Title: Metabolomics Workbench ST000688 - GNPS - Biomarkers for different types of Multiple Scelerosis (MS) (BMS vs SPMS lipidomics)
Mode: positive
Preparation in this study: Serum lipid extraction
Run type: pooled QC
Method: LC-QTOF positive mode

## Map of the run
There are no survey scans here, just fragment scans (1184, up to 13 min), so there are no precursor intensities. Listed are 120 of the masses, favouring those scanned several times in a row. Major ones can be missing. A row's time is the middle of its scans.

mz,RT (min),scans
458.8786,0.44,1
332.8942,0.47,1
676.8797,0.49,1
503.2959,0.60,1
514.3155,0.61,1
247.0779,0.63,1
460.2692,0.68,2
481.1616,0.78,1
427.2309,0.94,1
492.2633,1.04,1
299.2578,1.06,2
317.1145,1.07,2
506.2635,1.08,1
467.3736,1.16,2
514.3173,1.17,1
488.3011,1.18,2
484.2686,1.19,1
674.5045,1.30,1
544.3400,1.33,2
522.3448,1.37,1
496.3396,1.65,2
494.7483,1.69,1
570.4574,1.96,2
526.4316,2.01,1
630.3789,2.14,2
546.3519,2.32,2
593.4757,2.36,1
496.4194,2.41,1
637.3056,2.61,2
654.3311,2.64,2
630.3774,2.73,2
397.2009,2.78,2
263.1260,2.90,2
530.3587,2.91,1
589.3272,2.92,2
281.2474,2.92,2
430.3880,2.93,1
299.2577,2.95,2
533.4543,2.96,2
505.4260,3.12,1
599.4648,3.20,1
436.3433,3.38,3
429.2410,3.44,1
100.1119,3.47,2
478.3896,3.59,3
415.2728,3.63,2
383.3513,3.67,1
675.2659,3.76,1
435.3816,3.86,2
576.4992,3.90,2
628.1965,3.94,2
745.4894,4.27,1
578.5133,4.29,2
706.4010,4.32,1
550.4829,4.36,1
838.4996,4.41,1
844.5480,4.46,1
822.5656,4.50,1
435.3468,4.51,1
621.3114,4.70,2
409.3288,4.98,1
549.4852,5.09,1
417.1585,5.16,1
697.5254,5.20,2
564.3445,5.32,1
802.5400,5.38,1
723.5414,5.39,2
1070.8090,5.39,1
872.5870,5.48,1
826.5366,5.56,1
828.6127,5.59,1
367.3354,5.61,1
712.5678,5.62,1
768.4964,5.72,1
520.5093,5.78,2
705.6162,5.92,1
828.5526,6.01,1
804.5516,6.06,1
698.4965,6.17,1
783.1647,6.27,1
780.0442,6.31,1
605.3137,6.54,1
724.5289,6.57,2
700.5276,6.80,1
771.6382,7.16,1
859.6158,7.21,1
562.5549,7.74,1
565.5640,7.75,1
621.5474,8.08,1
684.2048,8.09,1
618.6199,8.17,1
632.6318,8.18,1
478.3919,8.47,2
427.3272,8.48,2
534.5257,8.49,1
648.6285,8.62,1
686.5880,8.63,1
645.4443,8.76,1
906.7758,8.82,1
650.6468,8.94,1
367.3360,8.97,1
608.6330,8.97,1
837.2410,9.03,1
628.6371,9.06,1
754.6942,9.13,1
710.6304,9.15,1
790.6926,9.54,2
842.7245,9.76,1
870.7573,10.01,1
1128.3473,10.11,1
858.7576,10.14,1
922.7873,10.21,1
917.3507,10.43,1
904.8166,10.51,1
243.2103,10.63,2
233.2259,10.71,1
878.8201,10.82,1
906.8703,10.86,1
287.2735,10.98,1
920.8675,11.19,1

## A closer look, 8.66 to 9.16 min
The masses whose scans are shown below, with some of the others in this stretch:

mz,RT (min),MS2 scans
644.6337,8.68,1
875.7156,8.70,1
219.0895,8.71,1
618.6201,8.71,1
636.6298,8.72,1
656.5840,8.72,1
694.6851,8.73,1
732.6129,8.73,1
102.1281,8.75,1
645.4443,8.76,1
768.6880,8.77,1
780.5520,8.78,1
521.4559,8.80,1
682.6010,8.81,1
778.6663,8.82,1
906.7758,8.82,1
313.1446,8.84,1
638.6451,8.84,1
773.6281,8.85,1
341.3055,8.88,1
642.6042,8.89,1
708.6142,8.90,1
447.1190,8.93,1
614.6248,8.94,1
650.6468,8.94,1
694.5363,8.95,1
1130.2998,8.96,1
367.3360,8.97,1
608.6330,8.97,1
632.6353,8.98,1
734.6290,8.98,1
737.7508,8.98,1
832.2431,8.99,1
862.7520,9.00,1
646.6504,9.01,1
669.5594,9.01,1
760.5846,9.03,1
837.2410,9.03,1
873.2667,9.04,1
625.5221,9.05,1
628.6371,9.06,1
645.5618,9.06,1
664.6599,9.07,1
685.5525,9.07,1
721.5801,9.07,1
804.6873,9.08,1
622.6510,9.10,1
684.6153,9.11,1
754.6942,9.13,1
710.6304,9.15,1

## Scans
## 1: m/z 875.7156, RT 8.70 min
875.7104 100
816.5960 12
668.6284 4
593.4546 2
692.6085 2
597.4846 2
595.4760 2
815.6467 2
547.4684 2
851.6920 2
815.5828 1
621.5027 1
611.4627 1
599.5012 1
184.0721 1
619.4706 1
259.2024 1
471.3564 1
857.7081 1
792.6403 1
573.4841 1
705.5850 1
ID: Tentative composition C57H95O6+.

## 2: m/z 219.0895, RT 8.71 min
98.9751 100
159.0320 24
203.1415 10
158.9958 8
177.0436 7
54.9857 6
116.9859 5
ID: Likely metal adduct ion.

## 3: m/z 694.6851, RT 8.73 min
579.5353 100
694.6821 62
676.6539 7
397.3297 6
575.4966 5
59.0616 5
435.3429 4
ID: Likely inorganic or metal-containing ion. This scan alone may not settle the call.

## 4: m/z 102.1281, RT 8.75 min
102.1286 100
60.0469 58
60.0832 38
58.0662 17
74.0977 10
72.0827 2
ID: Tentative composition C6H16N+.

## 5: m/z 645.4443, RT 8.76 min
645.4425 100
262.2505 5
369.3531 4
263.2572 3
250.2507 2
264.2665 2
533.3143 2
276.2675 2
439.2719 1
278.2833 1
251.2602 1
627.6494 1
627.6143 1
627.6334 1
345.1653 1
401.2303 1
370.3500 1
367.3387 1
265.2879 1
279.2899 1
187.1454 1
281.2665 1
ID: Tentative composition C42H62O3P+. Another ion of the same compound would help confirm this.

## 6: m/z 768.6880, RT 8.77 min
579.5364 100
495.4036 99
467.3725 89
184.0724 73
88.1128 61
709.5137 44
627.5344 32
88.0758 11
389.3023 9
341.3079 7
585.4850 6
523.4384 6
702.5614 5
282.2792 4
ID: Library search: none. No formula scored well. Small ions: 88.1128 C5H14N+, 88.0758 C4H10NO+.

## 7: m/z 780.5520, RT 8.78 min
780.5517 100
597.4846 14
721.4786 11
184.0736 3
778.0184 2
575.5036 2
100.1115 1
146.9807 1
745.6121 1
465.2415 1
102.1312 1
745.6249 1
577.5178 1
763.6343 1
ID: Tentative composition C42H80NNaO8P+. This scan alone may not settle the call.
Peak formulas, by exact mass:
  100.1115: C6H14N+
  146.9807: C2H5NaO4P+
  721.4786: C39H71NaO8P+ (loss of C3H9N)
  780.5517: C42H80NNaO8P+ precursor

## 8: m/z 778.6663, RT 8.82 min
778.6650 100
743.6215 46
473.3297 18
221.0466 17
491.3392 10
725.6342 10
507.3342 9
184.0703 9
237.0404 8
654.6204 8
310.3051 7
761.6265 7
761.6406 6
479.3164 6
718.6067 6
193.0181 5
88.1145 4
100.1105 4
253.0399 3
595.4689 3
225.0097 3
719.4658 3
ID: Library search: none. No formula scored well. Losses from the precursor: NH3 to 761.6406, H2O + NH3 to 743.6215. Small ions: 100.1105 C6H14N+.

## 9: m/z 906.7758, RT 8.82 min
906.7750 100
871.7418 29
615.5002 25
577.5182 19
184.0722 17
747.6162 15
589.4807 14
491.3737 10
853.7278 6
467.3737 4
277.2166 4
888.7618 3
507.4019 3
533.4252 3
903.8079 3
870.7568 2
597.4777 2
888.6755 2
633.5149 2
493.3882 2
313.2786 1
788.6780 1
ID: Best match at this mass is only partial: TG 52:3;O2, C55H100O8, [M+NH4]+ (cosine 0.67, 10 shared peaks). No formula scored well. Losses from the precursor: H2O to 888.7618.

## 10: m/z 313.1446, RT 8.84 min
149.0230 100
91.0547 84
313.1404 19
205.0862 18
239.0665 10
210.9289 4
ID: [M+H]+ of C19H20O4; probably Benzyl butyl phthalate, CCCCOC(=O)c1ccccc1C(=O)OCc1ccccc1 or a near isomer. Likely class: Benzene and substituted derivatives.
Chance of each structure for C19H20O4 [M+H]+:
  Benzyl butyl phthalate, CCCCOC(=O)c1ccccc1C(=O)OCc1ccccc1, p=0.45
  not listed, p=0.55
Peak formulas, by exact mass:
  91.0547: C7H7+
  149.0230: C8H5O3+ (loss of C11H16O)
  205.0862: C12H13O3+ (loss of C7H8O)
  313.1404: C19H21O4+ precursor

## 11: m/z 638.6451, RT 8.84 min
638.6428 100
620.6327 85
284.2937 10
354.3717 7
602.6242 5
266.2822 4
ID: Likely the lipid Cer 41:0;O2 (C41H83NO3, [M+H]+).
Peak formulas, by exact mass:
  266.2822: C18H36N+
  284.2937: C18H38NO+
  354.3717: C23H48NO+
  602.6242: C41H80NO+ (loss of 2 H2O)
  620.6327: C41H82NO2+ (loss of H2O)
  638.6428: C41H84NO3+ precursor

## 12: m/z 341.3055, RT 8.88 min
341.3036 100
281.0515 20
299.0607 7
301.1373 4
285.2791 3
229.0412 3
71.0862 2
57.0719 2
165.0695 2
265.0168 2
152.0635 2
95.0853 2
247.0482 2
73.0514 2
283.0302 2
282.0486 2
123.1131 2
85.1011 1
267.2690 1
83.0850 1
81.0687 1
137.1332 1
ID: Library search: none. No formula scored well. Small ions: 137.1332 C10H17+, 95.0853 C7H11+, 85.1011 C6H13+, 83.0850 C6H11+, 71.0862 C5H11+.

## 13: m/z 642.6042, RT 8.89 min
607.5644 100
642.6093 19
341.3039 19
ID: Tentative composition C39H80NO5+.
Peak formulas, by exact mass:
  341.3039: C21H41O3+
  607.5644: C39H75O4+ (loss of H2O + NH3)

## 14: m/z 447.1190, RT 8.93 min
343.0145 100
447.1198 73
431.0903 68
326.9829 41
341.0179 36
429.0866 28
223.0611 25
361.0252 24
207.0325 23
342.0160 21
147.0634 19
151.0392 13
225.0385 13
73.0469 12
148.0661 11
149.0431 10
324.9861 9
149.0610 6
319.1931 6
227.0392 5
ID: Likely metal adduct ion.

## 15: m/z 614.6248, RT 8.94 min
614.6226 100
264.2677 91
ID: Likely the lipid Cer 42:1;O2 (C42H83NO3, [M+H-2H2O]+).
Peak formulas, by exact mass:
  264.2677: C18H34N+
  614.6226: C42H80NO+ precursor

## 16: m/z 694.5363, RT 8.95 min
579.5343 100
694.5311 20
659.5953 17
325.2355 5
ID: Composition C37H77NO8P+; not identified further.

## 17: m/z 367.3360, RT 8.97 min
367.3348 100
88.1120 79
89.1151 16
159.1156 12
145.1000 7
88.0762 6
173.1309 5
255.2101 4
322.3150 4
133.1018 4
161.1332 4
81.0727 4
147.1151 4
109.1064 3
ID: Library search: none. No formula scored well. Small ions: 88.1120 C5H14N+, 88.0762 C4H10NO+.

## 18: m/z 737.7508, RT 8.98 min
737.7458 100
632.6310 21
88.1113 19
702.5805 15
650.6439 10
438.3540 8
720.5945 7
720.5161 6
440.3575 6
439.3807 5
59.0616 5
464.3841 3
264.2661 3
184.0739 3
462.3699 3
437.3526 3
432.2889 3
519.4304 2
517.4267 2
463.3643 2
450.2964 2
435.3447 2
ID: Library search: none. No formula scored well. Small ions: 88.1113 C5H14N+.

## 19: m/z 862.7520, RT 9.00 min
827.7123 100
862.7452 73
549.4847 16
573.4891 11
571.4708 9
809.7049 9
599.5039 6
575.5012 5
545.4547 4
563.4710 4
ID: Ion C53H100NO7+, likely [M+NH4]+ of C53H96O7; structure open.
Peak formulas, by exact mass:
  545.4547: C35H61O4+
  549.4847: C35H65O4+
  573.4891: C37H65O4+
  575.5012: C37H67O4+
  809.7049: C53H93O5+ (loss of 2 H2O + NH3)
  827.7123: C53H95O6+ (loss of H2O + NH3)
  862.7452: C53H100NO7+ precursor

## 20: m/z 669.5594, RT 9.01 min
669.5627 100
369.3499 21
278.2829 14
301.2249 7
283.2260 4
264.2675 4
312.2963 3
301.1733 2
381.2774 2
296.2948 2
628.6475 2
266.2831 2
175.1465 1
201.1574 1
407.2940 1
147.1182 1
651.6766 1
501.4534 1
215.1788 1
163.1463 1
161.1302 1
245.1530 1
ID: Tentative composition C47H73O2+. This scan alone may not settle the call.

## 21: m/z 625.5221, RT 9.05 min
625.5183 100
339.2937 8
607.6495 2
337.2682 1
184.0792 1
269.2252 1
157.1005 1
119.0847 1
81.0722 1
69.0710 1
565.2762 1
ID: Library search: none. No formula scored well. Small ions: 157.1005 C12H13+, 119.0847 C9H11+.

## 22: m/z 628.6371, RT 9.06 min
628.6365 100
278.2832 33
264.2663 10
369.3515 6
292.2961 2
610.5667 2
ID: A weak lead: Cer 43:1;O2, C43H85NO3, [M+H-2H2O]+. This scan alone may not settle the call.
Peak formulas, by exact mass:
  264.2663: C18H34N+
  278.2832: C19H36N+
  628.6365: C43H82NO+ precursor

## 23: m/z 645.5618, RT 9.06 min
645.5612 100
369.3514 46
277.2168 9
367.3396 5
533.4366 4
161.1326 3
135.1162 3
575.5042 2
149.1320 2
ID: A weak lead: CE 18:4, C45H72O2, [M+H]+.
Peak formulas, by exact mass:
  135.1162: C10H15+
  149.1320: C11H17+
  161.1326: C12H17+
  277.2168: C18H29O2+
  369.3514: C27H45+
  533.4366: C37H57O2+ (loss of C8H16)
  645.5612: C45H73O2+ precursor

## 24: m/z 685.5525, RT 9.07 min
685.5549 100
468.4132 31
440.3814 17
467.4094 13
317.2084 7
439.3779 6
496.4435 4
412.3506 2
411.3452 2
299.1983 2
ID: Tentative composition C45H74NaO3+. Another ion of the same compound would help confirm this.

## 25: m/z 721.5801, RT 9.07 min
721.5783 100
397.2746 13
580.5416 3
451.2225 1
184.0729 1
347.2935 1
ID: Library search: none. Tentative formulas, best first: C47H77O5+ 0.11.

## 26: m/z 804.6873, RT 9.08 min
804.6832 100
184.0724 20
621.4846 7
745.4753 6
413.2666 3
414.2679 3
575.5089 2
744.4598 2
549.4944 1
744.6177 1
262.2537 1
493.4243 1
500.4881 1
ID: Ion C46H95NO7P+, likely [M+H]+ of C46H94NO7P; structure open. Likely class: Glycerophospholipids.
Peak formulas, by exact mass:
  184.0724: C5H15NO4P+
  262.2537: C18H32N+
  549.4944: C32H70O4P+
  621.4846: C34H70O7P+ (loss of C12H25N)
  804.6832: C46H95NO7P+ precursor

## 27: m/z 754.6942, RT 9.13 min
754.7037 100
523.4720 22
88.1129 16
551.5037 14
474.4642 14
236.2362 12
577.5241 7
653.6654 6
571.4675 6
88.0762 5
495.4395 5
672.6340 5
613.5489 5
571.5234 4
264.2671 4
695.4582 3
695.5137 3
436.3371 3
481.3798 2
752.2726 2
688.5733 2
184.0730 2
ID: Composition C46H92NO6+; not identified further. Likely class: Glycerolipids.
Peak formulas, by exact mass:
  236.2362: C16H30N+
  264.2671: C18H34N+
  495.4395: C31H59O4+
  523.4720: C33H63O4+
  551.5037: C35H67O4+
  571.5234: C35H71O5+ (loss of C11H21NO)

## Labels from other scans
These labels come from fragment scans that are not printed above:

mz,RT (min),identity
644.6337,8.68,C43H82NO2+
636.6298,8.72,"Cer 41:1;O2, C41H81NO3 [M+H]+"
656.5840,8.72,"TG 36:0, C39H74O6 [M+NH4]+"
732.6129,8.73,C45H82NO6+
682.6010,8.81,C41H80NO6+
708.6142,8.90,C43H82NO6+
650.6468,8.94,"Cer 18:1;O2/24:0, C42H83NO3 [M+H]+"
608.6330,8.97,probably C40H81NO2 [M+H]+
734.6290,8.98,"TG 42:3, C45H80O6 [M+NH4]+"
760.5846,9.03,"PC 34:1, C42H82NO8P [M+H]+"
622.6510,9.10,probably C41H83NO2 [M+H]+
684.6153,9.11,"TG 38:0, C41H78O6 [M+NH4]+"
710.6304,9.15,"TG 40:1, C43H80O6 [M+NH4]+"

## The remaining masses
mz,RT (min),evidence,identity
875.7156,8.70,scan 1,tentatively C57H95O6+
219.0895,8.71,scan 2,probably a metal adduct ion
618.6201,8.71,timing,probably [M+H-H2O]+ of the molecule that gives 636.6298 (Cer 41:1;O2)
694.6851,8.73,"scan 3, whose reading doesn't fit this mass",unassigned
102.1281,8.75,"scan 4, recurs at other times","tentatively C6H16N+ (perhaps background, or a peak's tail)"
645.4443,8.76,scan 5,tentatively C42H62O3P+
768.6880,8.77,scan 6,unassigned
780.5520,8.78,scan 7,tentatively C42H80NNaO8P+
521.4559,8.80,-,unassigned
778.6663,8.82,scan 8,unassigned
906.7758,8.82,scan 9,unassigned
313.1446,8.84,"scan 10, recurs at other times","likely Benzyl butyl phthalate or an isomer, C19H20O4 [M+H]+, usually a lab contaminant (perhaps background, or a peak's tail)"
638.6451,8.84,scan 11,"likely Cer 41:0;O2, C41H83NO3 [M+H]+"
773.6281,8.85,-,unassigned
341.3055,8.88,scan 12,unassigned
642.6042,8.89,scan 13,tentatively C39H80NO5+
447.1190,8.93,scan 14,probably a metal adduct ion
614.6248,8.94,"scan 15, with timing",probably [M+H-2H2O]+ of the molecule that gives 650.6468 (Cer 18:1;O2/24:0)
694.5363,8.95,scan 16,probably C37H77NO8P+
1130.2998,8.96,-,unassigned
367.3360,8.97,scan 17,unassigned
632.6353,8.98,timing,probably [M+H-H2O]+ of the molecule that gives 650.6468 (Cer 18:1;O2/24:0)
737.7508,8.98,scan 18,unassigned
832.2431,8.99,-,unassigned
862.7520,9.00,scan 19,probably C53H96O7 [M+NH4]+
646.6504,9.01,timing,probably [M+H-H2O]+ of the molecule that gives 628.6371 (tentatively Cer 43:1;O2)
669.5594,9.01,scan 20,tentatively C47H73O2+
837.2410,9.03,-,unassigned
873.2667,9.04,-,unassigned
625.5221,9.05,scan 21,unassigned
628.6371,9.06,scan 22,"tentatively Cer 43:1;O2, C43H85NO3 [M+H-2H2O]+"
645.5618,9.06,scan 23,"tentatively CE 18:4, C45H72O2 [M+H]+"
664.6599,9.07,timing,probably [M+H]+ of the molecule that gives 628.6371 (tentatively Cer 43:1;O2)
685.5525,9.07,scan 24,tentatively C45H74NaO3+
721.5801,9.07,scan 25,unassigned
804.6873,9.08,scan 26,probably C46H94NO7P [M+H]+
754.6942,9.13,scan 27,C46H92NO6+

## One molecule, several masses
- At 8.72 min, 2 masses probably come from one molecule, Cer 41:1;O2 (C41H81NO3): 636.6298 [M+H]+ and 618.6201 [M+H-H2O]+.
- At 8.94 min, 3 masses probably come from one molecule, Cer 18:1;O2/24:0 (C42H83NO3): 650.6468 [M+H]+, 632.6353 [M+H-H2O]+ and 614.6248 [M+H-2H2O]+.
- At 9.06 min, 3 masses probably come from one molecule, tentatively Cer 43:1;O2 (C43H85NO3): 628.6371 [M+H-2H2O]+, 664.6599 [M+H]+ and 646.6504 [M+H-H2O]+.